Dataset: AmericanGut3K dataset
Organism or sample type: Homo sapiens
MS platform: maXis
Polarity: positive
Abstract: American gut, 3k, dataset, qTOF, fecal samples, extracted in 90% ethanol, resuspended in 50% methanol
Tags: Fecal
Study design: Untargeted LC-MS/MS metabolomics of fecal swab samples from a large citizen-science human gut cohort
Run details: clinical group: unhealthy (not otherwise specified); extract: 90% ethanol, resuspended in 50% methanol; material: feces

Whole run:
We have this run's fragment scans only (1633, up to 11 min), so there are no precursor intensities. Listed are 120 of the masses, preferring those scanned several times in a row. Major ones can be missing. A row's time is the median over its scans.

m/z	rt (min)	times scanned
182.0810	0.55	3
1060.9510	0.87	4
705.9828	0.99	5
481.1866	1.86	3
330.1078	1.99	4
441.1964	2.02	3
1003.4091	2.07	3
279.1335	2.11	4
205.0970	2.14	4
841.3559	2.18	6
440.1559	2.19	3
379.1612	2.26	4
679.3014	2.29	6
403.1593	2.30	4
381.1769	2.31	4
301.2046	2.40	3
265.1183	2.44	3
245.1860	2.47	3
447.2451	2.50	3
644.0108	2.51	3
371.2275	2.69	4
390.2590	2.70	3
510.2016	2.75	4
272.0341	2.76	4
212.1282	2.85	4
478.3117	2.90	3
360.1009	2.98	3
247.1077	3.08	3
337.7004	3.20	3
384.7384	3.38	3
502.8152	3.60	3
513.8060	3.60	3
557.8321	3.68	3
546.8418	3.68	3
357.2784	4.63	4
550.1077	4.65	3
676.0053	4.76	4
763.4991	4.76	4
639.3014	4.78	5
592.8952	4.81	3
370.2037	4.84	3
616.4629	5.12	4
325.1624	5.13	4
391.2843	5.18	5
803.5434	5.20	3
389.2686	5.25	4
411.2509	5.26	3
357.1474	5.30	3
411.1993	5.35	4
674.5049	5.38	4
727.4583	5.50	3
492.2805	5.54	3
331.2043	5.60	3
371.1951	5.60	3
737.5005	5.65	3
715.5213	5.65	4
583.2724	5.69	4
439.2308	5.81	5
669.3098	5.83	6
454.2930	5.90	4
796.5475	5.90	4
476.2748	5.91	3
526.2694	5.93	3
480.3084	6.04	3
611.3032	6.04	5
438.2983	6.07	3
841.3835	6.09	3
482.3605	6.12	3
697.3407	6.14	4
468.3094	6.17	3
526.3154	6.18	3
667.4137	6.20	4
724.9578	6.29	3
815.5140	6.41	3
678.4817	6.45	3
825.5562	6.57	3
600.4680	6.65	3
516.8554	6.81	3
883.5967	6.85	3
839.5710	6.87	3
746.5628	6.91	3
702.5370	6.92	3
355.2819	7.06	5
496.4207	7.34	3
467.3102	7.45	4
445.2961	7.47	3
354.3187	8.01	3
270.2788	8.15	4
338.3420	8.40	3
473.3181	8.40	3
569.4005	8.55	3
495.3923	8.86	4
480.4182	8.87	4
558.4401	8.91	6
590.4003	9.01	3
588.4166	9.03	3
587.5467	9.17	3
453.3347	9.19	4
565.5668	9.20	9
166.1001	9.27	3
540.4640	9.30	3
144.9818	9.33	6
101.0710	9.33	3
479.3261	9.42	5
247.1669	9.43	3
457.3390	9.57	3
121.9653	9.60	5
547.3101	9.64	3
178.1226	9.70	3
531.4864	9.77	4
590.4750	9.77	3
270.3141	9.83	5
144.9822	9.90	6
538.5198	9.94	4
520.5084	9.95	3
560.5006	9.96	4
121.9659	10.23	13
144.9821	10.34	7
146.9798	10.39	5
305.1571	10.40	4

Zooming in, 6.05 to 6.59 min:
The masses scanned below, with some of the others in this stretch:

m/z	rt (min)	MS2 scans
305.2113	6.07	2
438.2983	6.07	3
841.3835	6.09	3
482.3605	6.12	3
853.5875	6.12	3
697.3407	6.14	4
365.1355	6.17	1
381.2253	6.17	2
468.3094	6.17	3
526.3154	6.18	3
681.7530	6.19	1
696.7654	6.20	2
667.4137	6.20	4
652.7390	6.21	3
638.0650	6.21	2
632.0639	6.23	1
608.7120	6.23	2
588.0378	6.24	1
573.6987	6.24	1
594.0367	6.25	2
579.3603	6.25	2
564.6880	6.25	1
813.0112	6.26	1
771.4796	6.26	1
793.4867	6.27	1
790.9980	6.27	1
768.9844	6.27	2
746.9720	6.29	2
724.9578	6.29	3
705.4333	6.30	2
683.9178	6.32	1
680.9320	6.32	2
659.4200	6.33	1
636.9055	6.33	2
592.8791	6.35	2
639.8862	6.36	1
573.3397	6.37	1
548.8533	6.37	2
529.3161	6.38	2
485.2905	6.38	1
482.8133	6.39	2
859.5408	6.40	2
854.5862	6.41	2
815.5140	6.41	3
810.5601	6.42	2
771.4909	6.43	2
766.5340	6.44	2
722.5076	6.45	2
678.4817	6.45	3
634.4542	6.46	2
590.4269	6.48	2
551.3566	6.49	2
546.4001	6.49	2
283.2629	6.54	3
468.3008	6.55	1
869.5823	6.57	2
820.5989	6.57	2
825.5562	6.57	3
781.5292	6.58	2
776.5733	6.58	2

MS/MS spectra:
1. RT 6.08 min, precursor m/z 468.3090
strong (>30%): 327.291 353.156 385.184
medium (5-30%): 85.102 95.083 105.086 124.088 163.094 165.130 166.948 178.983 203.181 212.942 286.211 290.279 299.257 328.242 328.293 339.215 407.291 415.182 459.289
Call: Ion formula probably C22H47NO7P+.

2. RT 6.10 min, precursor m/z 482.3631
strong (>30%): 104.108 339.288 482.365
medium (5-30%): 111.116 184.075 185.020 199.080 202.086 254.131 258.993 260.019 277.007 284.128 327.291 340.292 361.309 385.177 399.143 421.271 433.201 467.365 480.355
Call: By mass alone: 111.116 C8H15+.

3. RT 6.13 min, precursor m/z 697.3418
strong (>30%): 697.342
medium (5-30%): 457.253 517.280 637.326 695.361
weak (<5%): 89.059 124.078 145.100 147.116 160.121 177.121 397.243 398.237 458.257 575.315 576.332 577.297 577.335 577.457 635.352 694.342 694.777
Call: By mass alone: 147.116 C11H15+, 89.059 C4H9O2+.

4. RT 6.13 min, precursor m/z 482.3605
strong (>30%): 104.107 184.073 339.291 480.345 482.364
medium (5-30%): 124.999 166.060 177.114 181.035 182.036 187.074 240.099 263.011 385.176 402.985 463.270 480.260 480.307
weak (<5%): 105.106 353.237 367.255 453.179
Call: By mass alone: 104.107 C5H14NO+. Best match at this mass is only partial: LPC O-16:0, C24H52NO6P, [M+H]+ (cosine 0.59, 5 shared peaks).

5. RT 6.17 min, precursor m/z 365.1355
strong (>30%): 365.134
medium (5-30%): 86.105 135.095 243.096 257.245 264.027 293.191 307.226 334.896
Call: Composition C20H22NaO5+; not identified further. Another ion of the same compound would help confirm this.

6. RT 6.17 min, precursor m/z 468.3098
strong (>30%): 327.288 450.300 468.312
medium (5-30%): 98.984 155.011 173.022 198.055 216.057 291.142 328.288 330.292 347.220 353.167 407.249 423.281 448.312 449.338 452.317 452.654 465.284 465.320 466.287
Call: [M+H]+ of LPE 17:0, C22H46NO7P (rule-based lipid annotation).
Fragment ions:
  m/z 468.312 C22H47NO7P+ precursor
  m/z 327.288 C20H39O3+
  m/z 98.984 H4O4P+

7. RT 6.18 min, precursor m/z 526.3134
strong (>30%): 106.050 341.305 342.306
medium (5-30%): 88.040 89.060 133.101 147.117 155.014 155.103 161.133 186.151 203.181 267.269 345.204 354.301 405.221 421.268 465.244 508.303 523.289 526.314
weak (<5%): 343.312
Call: Probably LPS 18:0, C24H48NO9P, as [M+H]+.
Fragment ions:
  m/z 526.314 C24H49NO9P+ precursor
  m/z 508.303 C24H47NO8P+ (loss of H2O)
  m/z 421.268 C21H42O6P+
  m/z 341.305 C21H41O3+
  m/z 161.133 C12H17+
  m/z 106.050 C3H8NO3+
  m/z 89.060 C4H9O2+
  m/z 88.040 C3H6NO2+

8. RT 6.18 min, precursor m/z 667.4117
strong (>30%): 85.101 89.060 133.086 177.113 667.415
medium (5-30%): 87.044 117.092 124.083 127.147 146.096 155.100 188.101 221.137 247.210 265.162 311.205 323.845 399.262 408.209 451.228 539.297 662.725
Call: By mass alone: 146.096 C10H12N+, 127.147 C9H19+, 89.060 C4H9O2+, 87.044 C4H7O2+, 85.101 C6H13+.

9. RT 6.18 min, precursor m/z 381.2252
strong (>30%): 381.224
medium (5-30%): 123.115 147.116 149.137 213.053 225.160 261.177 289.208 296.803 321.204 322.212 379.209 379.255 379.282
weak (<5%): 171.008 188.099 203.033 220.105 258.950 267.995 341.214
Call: Ion formula probably C19H34NaO6+. This scan alone may not settle the call.

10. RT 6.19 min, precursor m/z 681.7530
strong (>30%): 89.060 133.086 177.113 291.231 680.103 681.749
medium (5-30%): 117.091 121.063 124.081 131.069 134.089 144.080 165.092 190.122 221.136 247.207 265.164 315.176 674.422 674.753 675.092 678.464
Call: By mass alone: 144.080 C10H10N+, 117.091 C6H13O2+, 89.060 C4H9O2+.

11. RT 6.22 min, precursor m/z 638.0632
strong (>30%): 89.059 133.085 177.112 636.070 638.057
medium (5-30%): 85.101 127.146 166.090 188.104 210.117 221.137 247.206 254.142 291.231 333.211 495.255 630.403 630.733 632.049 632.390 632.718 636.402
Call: By mass alone: 89.059 C4H9O2+, 85.101 C6H13+.

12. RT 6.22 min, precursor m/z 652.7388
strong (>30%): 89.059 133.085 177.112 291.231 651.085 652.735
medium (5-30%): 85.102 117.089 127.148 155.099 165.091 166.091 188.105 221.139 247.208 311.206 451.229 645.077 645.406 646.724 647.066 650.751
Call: By mass alone: 165.091 C10H13O2+, 127.148 C9H19+, 89.059 C4H9O2+, 85.102 C6H13+.

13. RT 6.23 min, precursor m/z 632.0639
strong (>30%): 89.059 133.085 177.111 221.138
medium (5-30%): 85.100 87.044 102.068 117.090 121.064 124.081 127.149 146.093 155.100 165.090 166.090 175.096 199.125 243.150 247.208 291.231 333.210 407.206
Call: By mass alone: 121.064 C8H9O+, 89.059 C4H9O2+, 87.044 C4H7O2+, 85.100 C6H13+.

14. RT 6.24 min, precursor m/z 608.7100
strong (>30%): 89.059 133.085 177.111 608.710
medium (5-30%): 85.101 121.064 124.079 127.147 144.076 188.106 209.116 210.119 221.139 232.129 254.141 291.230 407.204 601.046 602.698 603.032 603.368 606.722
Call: By mass alone: 144.076 C5H10N3O2+, 127.147 C9H19+, 121.064 C8H9O+, 89.059 C4H9O2+, 85.101 C6H13+.

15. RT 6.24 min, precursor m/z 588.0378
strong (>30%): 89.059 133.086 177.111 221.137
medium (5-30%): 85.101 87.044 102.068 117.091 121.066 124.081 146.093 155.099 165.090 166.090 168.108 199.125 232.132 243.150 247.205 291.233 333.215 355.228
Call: By mass alone: 117.091 C6H13O2+, 89.059 C4H9O2+, 87.044 C4H7O2+, 85.101 C6H13+.

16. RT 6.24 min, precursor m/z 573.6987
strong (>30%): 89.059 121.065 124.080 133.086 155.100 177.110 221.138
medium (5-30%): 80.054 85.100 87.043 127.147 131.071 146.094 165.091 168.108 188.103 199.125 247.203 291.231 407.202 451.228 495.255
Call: By mass alone: 127.147 C9H19+, 89.059 C4H9O2+, 87.043 C4H7O2+.

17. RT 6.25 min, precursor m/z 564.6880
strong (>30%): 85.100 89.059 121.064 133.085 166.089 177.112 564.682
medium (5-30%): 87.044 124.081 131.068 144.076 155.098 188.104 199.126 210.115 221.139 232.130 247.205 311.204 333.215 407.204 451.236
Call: By mass alone: 144.076 C5H10N3O2+, 121.064 C8H9O+, 89.059 C4H9O2+, 87.044 C4H7O2+, 85.100 C6H13+.

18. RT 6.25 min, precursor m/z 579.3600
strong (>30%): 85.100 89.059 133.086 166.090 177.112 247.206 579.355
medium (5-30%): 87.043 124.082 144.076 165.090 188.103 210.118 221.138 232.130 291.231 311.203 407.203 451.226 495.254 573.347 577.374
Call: By mass alone: 144.076 C5H10N3O2+, 89.059 C4H9O2+, 85.100 C6H13+.

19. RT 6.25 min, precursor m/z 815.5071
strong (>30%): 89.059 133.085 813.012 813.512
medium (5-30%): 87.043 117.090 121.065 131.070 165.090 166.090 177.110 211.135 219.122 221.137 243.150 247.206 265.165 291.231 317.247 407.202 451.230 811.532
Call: By mass alone: 131.070 C6H11O3+, 121.065 C8H9O+, 89.059 C4H9O2+, 87.043 C4H7O2+.

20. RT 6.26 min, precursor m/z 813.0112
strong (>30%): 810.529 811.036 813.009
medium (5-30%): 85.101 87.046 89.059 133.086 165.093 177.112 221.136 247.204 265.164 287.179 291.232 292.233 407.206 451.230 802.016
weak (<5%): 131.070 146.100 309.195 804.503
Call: By mass alone: 131.070 C6H11O3+, 85.101 C6H13+.

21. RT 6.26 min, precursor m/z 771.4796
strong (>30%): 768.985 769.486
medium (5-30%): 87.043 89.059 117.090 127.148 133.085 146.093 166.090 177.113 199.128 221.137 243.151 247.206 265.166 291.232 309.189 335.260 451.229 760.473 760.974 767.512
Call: By mass alone: 127.148 C9H19+, 89.059 C4H9O2+, 87.043 C4H7O2+.

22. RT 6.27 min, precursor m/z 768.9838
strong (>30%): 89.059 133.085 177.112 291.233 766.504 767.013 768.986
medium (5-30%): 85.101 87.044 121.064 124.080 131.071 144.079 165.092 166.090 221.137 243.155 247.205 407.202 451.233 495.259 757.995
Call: By mass alone: 89.059 C4H9O2+, 87.044 C4H7O2+, 85.101 C6H13+.

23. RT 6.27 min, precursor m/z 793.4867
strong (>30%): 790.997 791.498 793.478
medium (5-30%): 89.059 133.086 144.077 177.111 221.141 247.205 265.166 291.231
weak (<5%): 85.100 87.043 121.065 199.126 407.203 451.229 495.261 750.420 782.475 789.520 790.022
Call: By mass alone: 121.065 C8H9O+, 89.059 C4H9O2+, 85.100 C6H13+.

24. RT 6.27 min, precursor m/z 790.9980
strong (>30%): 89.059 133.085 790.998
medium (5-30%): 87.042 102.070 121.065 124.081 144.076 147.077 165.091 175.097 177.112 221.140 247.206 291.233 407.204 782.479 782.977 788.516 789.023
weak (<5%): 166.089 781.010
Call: By mass alone: 144.076 C5H10N3O2+, 121.065 C8H9O+, 89.059 C4H9O2+.

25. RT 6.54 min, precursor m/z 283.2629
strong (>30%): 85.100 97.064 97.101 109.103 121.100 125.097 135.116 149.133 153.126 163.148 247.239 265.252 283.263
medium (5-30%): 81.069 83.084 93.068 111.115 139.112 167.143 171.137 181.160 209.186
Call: Composition C18H35O2+; not identified further.
Fragment ions:
  m/z 283.263 C18H35O2+ precursor
  m/z 265.252 C18H33O+ (loss of H2O)
  m/z 171.137 C10H19O2+
  m/z 167.143 C11H19O+
  m/z 153.126 C10H17O+
  m/z 149.133 C11H17+
  m/z 139.112 C9H15O+
  m/z 135.116 C10H15+
  m/z 121.100 C9H13+
  m/z 97.101 C7H13+
  m/z 97.064 C6H9O+
  m/z 85.100 C6H13+
  m/z 81.069 C6H9+

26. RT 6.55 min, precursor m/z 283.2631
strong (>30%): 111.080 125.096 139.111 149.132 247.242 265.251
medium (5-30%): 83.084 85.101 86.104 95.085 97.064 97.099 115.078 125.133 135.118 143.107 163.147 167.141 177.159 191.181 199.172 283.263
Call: Composition C18H35O2+; not identified further.
Fragment ions:
  m/z 283.263 C18H35O2+ precursor
  m/z 265.251 C18H33O+ (loss of H2O)
  m/z 247.242 C18H31+ (loss of 2 H2O)
  m/z 149.132 C11H17+
  m/z 139.111 C9H15O+
  m/z 125.133 C9H17+
  m/z 125.096 C8H13O+
  m/z 111.080 C7H11O+
  m/z 97.064 C6H9O+
  m/z 95.085 C7H11+
  m/z 85.101 C6H13+

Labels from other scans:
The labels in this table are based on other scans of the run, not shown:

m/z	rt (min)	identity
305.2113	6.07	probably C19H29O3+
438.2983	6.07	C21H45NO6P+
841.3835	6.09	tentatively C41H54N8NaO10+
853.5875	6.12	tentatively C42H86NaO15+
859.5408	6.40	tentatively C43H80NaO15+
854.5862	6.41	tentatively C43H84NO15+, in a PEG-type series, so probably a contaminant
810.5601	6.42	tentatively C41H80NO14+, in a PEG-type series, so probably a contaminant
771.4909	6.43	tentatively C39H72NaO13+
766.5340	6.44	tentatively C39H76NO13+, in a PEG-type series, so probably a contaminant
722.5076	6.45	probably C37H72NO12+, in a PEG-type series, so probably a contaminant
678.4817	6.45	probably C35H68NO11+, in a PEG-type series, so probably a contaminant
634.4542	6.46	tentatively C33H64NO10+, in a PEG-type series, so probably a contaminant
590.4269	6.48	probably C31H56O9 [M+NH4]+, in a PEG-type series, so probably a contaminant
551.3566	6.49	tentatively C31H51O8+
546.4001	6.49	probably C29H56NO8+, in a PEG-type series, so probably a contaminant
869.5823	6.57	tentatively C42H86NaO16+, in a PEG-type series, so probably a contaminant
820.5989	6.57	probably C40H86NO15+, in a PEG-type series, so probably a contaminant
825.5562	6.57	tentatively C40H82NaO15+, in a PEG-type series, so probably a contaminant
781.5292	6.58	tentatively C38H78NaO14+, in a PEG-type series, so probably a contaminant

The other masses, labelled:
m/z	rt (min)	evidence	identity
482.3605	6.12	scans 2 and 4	not assigned
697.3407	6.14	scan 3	not assigned
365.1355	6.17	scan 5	probably C20H22NaO5+
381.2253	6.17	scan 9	tentatively C19H34NaO6+
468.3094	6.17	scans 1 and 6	LPE 17:0, C22H46NO7P [M+H]+
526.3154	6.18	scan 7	likely LPS 18:0, C24H48NO9P [M+H]+
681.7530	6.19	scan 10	not assigned
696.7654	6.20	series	likely a PEG-type polymer or detergent, one of a series with steps of C2H4O
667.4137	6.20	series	likely a PEG-type polymer or detergent, one of a series with steps of C2H4O
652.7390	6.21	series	likely a PEG-type polymer or detergent, one of a series with steps of C2H4O
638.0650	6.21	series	likely a PEG-type polymer or detergent, one of a series with steps of C2H4O
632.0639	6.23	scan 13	not assigned
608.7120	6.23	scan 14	not assigned
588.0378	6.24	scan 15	not assigned
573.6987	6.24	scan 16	not assigned
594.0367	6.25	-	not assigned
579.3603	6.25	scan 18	not assigned
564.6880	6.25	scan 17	not assigned
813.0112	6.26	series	likely a PEG-type polymer or detergent, one of a series with steps of C2H4O
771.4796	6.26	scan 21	not assigned
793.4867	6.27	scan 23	not assigned
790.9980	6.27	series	likely a PEG-type polymer or detergent, one of a series with steps of C2H4O
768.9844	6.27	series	likely a PEG-type polymer or detergent, one of a series with steps of C2H4O
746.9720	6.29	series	likely a PEG-type polymer or detergent, one of a series with steps of C2H4O
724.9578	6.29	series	likely a PEG-type polymer or detergent, one of a series with steps of C2H4O
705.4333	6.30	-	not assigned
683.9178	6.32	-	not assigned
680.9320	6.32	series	likely a PEG-type polymer or detergent, one of a series with steps of C2H4O
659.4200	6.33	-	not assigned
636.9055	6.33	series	likely a PEG-type polymer or detergent, one of a series with steps of C2H4O
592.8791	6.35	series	likely a PEG-type polymer or detergent, one of a series with steps of C2H4O
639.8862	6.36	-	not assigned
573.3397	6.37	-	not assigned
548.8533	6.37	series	likely a PEG-type polymer or detergent, one of a series with steps of C2H4O
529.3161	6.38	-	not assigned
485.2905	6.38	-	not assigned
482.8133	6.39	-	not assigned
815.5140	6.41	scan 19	not assigned
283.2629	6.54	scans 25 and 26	C18H35O2+
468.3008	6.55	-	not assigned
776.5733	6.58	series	likely a PEG-type polymer or detergent, one of a series with steps of C2H4O